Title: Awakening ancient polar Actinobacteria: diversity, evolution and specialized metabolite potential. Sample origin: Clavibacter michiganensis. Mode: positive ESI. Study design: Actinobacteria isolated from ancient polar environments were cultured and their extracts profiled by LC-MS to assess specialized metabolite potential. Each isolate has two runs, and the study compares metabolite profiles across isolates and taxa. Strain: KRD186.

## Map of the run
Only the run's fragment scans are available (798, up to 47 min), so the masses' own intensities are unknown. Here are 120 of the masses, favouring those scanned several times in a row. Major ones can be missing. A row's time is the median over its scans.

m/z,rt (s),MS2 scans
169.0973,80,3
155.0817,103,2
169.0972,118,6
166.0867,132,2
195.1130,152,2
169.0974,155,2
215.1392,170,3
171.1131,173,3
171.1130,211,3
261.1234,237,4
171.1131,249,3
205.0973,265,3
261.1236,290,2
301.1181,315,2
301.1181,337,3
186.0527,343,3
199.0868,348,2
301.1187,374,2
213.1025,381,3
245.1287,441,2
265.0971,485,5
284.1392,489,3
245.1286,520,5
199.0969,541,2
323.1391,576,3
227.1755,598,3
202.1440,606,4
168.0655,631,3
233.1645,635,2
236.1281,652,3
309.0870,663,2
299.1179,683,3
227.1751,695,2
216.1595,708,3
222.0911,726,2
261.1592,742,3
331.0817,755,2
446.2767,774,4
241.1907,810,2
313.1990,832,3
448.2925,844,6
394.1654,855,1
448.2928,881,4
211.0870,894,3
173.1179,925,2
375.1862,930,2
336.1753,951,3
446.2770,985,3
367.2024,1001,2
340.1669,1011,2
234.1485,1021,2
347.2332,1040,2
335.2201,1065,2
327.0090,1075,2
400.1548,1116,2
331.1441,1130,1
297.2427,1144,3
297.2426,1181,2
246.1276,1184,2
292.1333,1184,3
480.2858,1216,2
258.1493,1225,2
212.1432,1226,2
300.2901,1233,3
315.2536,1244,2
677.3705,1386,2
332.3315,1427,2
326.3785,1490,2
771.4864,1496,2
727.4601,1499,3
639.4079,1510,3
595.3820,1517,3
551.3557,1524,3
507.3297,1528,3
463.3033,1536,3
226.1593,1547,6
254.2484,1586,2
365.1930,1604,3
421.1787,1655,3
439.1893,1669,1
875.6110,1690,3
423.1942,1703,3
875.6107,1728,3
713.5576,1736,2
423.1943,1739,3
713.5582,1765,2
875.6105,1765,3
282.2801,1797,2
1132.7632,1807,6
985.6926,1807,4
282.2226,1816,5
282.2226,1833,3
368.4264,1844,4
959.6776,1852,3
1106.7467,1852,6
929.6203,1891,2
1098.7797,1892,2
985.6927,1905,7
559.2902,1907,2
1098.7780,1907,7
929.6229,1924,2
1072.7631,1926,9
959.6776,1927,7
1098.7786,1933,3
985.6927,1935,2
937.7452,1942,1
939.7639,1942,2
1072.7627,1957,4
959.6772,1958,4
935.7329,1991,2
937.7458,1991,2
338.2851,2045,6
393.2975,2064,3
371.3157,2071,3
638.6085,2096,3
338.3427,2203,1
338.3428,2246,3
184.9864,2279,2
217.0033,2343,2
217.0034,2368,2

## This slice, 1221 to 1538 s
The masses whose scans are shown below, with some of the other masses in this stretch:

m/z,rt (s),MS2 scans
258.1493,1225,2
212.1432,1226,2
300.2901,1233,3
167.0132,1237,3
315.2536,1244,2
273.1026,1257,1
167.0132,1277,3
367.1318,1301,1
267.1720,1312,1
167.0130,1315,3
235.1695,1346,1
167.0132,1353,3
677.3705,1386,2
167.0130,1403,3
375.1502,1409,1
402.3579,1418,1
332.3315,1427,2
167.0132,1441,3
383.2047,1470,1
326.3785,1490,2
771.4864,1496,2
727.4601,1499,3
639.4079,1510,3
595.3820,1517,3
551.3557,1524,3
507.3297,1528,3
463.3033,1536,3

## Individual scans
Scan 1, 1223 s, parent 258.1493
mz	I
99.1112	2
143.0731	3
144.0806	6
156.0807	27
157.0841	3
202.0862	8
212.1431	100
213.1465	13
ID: Ion C16H20NO2+, likely [M+H]+ of C16H19NO2; structure open. Confidence 0.94. Class: Carboxylic acids and derivatives.
Peak formulas, by exact mass: 212.1431: C15H18N+; 202.0862: C12H12NO2+; 156.0807: C11H10N+; 144.0806: C10H10N+
Chance of each structure for C16H19NO2 [M+H]+: 4-methyl-2-(naphthalen-2-ylamino)pentanoic acid, CC(C)CC(Nc1ccc2ccccc2c1)C(=O)O (0.15); something else (0.85)

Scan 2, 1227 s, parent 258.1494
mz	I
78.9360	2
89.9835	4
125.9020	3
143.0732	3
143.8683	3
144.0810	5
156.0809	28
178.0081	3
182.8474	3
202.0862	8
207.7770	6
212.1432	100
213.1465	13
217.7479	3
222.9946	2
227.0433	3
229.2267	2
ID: Ion C16H20NO2+, likely [M+H]+ of C16H19NO2; structure open. This scan alone may not settle the call. Confidence 0.87.
Peak formulas, by exact mass: 212.1432: C15H18N+; 202.0862: C12H12NO2+; 156.0809: C11H10N+; 144.0810: C10H10N+

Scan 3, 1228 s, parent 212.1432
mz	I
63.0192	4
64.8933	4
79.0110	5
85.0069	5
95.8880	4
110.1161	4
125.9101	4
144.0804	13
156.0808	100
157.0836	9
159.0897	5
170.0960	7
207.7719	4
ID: Losses from the precursor: C4H8 to 156.0808, C5H8 to 144.0804. Low-mass fragments fit 156.0808 C11H10N+, 144.0804 C10H10N+. No confident formula. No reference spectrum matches.

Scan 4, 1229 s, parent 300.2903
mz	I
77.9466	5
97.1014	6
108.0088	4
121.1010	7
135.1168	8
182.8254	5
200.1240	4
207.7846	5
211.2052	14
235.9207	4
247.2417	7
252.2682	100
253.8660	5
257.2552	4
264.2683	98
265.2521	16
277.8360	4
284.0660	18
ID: Ion C18H38NO2+, likely [M+H]+ of C18H37NO2; structure open. Confidence 0.98.
Peak formulas, by exact mass: 265.2521: C18H33O+; 264.2683: C18H34N+; 252.2682: C17H34N+; 247.2417: C18H31+; 211.2052: C14H27O+; 135.1168: C10H15+; 121.1010: C9H13+; 97.1014: C7H13+

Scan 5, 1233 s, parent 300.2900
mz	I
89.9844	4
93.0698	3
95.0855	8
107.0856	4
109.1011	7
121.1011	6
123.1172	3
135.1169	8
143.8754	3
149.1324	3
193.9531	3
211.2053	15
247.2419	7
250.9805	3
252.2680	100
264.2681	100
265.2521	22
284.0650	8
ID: Ion C18H38NO2+, likely [M+H]+ of C18H37NO2; structure open. Confidence 0.99.
Peak formulas, by exact mass: 265.2521: C18H33O+; 264.2681: C18H34N+; 247.2419: C18H31+; 211.2053: C14H27O+; 135.1169: C10H15+; 121.1011: C9H13+; 109.1011: C8H13+; 95.0855: C7H11+

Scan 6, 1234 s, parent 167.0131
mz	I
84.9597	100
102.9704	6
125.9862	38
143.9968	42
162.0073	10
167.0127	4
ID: Likely inorganic or metal-containing ion. Confidence 0.80.

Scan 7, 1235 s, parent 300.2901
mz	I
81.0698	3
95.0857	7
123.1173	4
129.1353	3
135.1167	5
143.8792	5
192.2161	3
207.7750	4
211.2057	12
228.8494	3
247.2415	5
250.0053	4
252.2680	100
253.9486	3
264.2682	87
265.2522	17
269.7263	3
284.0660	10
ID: Ion C18H38NO2+, likely [M+H]+ of C18H37NO2; structure open. Confidence 0.99.
Peak formulas, by exact mass: 265.2522: C18H33O+; 264.2682: C18H34N+; 252.2680: C17H34N+; 247.2415: C18H31+; 211.2057: C14H27O+; 135.1167: C10H15+; 95.0857: C7H11+

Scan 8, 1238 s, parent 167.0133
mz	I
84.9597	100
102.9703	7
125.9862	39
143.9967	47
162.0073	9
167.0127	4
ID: Likely inorganic or metal-containing ion. Confidence 0.80.

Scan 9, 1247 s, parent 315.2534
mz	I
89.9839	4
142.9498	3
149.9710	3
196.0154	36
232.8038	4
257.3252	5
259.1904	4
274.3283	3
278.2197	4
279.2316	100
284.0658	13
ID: Best ion formula, uncertain: C18H35O4+. This spectrum alone may not be enough to confirm it. Confidence 0.60.
Peak formulas, by exact mass: 279.2316: C18H31O2+

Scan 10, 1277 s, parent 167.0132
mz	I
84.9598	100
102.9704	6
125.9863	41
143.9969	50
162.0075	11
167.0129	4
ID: Likely inorganic or metal-containing ion. Confidence 0.80.

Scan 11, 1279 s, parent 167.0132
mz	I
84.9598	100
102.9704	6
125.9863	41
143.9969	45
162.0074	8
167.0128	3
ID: Likely inorganic or metal-containing ion. Confidence 0.80.

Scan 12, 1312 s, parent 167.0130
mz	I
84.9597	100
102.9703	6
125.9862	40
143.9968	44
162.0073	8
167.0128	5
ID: Likely inorganic or metal-containing ion. Confidence 0.80.

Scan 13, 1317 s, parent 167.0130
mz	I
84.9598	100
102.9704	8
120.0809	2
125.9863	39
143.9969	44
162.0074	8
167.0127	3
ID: Likely inorganic or metal-containing ion. Confidence 0.80.

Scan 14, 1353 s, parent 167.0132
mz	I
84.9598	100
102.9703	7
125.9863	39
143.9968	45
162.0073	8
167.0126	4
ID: Likely inorganic or metal-containing ion. Confidence 0.80.

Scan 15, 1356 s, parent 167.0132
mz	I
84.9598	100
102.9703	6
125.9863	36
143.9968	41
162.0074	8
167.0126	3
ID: Likely inorganic or metal-containing ion. Confidence 0.80.

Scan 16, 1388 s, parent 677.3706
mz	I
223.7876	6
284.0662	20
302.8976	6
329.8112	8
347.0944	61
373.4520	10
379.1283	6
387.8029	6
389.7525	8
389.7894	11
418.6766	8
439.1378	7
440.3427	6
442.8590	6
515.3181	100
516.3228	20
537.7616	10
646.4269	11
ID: Losses from the precursor: C6H10O5 to 515.3181. Candidate ion formulas, none certain: C32H57N2O11S+ 0.11. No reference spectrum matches.

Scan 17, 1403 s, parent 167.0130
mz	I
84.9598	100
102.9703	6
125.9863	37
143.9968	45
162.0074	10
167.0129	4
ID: Likely inorganic or metal-containing ion. Confidence 0.80.

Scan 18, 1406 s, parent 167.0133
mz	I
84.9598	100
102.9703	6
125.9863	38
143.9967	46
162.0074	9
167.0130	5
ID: Likely inorganic or metal-containing ion. Confidence 0.80.

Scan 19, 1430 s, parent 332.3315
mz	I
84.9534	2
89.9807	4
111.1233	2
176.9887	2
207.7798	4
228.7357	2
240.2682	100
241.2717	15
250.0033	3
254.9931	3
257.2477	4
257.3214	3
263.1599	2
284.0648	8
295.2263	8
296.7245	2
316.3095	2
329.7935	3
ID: [M]+ of C23H42N; probably Benzyl-dimethyl-tetradecylammonium, CCCCCCCCCCCCCC[N+](C)(C)Cc1ccccc1 or a near isomer. Confidence 0.82. Class: Benzene and substituted derivatives. This scan alone may not settle the call.
Peak formulas, by exact mass: 240.2682: C16H34N+

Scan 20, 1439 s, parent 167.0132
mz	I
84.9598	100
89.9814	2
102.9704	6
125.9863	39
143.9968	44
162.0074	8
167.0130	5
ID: Likely inorganic or metal-containing ion. Confidence 0.80.

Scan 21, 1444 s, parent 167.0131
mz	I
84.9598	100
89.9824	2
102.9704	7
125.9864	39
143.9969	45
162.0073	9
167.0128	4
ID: Likely inorganic or metal-containing ion. Confidence 0.80.

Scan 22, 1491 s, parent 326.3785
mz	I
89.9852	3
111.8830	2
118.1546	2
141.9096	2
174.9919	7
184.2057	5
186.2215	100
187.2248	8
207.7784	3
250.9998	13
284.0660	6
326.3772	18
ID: Ion C22H48N+, likely [M]+ of C22H48N; structure open. Confidence 0.93. Class: Organonitrogen compounds.
Peak formulas, by exact mass: 326.3772: C22H48N+ (precursor); 186.2215: C12H28N+; 184.2057: C12H26N+

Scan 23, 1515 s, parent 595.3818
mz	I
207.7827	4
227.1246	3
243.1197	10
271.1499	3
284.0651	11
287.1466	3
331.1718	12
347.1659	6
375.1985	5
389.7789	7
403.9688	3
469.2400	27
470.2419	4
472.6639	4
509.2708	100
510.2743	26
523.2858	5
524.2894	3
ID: Best ion formula, uncertain: C31H56NaO9+.

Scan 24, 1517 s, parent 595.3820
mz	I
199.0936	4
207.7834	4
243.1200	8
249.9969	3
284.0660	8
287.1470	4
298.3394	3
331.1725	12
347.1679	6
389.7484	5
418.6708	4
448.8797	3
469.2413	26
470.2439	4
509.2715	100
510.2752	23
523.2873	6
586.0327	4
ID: Best ion formula, uncertain: C31H56NaO9+. Confidence 0.69.
Peak formulas, by exact mass: 523.2873: C26H44NaO9+; 509.2715: C25H42NaO9+; 469.2413: C22H38NaO9+; 347.1679: C14H28NaO8+; 331.1725: C14H28NaO7+; 287.1470: C12H24NaO6+; 243.1200: C10H20NaO5+
Chance of each structure for C31H56O9 [M+Na]+: CCCCCCC(C)(C)c1ccc(OCCOCCOCCOCCOCCOCCOCCOCCO)cc1 (0.05); CCC(C)(C)CC(C)(C)c1ccc(OCCOCCOCCOCCOCCOCCOCCOCCO)cc1 (in silico) (0.05); something else (0.90)

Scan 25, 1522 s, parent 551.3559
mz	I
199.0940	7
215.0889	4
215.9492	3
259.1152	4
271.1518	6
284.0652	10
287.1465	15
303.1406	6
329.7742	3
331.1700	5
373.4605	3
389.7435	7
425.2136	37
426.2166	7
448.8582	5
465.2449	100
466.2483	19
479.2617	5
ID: Ion C29H52NaO8+, likely [M+Na]+ of C29H52O8; structure open. Confidence 0.95.
Peak formulas, by exact mass: 479.2617: C24H40NaO8+; 465.2449: C23H38NaO8+; 287.1465: C12H24NaO6+; 271.1518: C12H24NaO5+; 215.0889: C8H16NaO5+; 199.0940: C8H16NaO4+

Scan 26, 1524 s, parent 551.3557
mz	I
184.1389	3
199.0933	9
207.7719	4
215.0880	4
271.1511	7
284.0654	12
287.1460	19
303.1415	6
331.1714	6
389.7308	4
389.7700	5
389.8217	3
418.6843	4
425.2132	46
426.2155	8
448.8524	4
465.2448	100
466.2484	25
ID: Candidate ion formulas, none certain: C26H51N2O10+ 0.15. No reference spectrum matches.

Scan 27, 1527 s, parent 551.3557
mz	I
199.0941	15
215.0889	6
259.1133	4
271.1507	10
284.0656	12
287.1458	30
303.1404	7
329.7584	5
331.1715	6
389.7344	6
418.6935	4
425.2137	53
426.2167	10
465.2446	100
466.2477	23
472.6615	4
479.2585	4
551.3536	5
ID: Ion C29H52NaO8+, likely [M+Na]+ of C29H52O8; structure open.

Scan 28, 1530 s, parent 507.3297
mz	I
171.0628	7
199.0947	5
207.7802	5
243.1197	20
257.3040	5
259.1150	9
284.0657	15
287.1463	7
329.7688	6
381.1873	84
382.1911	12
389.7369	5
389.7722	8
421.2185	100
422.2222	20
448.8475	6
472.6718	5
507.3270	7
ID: Ion C27H48NaO7+, likely [M+Na]+ of C27H48O7; structure open.

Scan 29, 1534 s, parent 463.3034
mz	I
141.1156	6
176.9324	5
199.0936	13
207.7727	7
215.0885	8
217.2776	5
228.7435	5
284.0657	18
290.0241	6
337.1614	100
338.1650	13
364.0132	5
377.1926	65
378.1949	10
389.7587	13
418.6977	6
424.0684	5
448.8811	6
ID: Best ion formula, uncertain: C25H44NaO6+. This scan alone may not settle the call.

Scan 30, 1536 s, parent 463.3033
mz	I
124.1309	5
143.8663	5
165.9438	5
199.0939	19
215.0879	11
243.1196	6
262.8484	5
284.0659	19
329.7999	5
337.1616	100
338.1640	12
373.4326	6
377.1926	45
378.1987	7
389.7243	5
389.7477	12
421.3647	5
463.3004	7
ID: Best ion formula, uncertain: C25H44NaO6+. This scan alone may not settle the call. Confidence 0.75.
Peak formulas, by exact mass: 463.3004: C25H44NaO6+ (precursor); 337.1616: C16H26NaO6+; 199.0939: C8H16NaO4+

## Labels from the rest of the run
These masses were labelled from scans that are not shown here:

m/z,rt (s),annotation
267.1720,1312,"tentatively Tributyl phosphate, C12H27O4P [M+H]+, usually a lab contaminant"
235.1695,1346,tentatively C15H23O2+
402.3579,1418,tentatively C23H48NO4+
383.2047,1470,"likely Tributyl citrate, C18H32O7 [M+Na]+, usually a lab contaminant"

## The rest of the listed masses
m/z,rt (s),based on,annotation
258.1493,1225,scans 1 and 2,probably C16H19NO2 [M+H]+
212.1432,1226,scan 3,unlabelled
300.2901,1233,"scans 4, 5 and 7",probably C18H37NO2 [M+H]+
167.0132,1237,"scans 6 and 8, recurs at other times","probably an inorganic or metal-containing ion (perhaps background, or a peak's tail)"
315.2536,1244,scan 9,tentatively C18H35O4+
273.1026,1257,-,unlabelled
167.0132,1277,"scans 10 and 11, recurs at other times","probably an inorganic or metal-containing ion (perhaps background, or a peak's tail)"
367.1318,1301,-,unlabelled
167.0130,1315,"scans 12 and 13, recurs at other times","probably an inorganic or metal-containing ion (perhaps background, or a peak's tail)"
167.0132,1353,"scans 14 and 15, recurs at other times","probably an inorganic or metal-containing ion (perhaps background, or a peak's tail)"
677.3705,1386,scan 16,unlabelled
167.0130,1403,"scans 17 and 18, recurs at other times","probably an inorganic or metal-containing ion (perhaps background, or a peak's tail)"
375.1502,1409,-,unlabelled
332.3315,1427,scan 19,"likely Benzyl-dimethyl-tetradecylammonium or an isomer, C23H42N [M]+, usually a lab contaminant"
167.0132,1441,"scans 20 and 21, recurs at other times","probably an inorganic or metal-containing ion (perhaps background, or a peak's tail)"
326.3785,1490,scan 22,probably C22H48N [M]+
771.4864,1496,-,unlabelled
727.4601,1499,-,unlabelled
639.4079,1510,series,"probably a PEG-type polymer or detergent, one of a series 44.026 Da apart in neutral mass"
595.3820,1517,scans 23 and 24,"tentatively C31H56NaO9+, in a PEG-type series, so probably a contaminant"
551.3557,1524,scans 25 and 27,"probably C29H52O8 [M+Na]+, in a PEG-type series, so probably a contaminant"
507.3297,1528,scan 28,"probably C27H48O7 [M+Na]+, in a PEG-type series, so probably a contaminant"
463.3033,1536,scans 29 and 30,"tentatively C25H44NaO6+, in a PEG-type series, so probably a contaminant"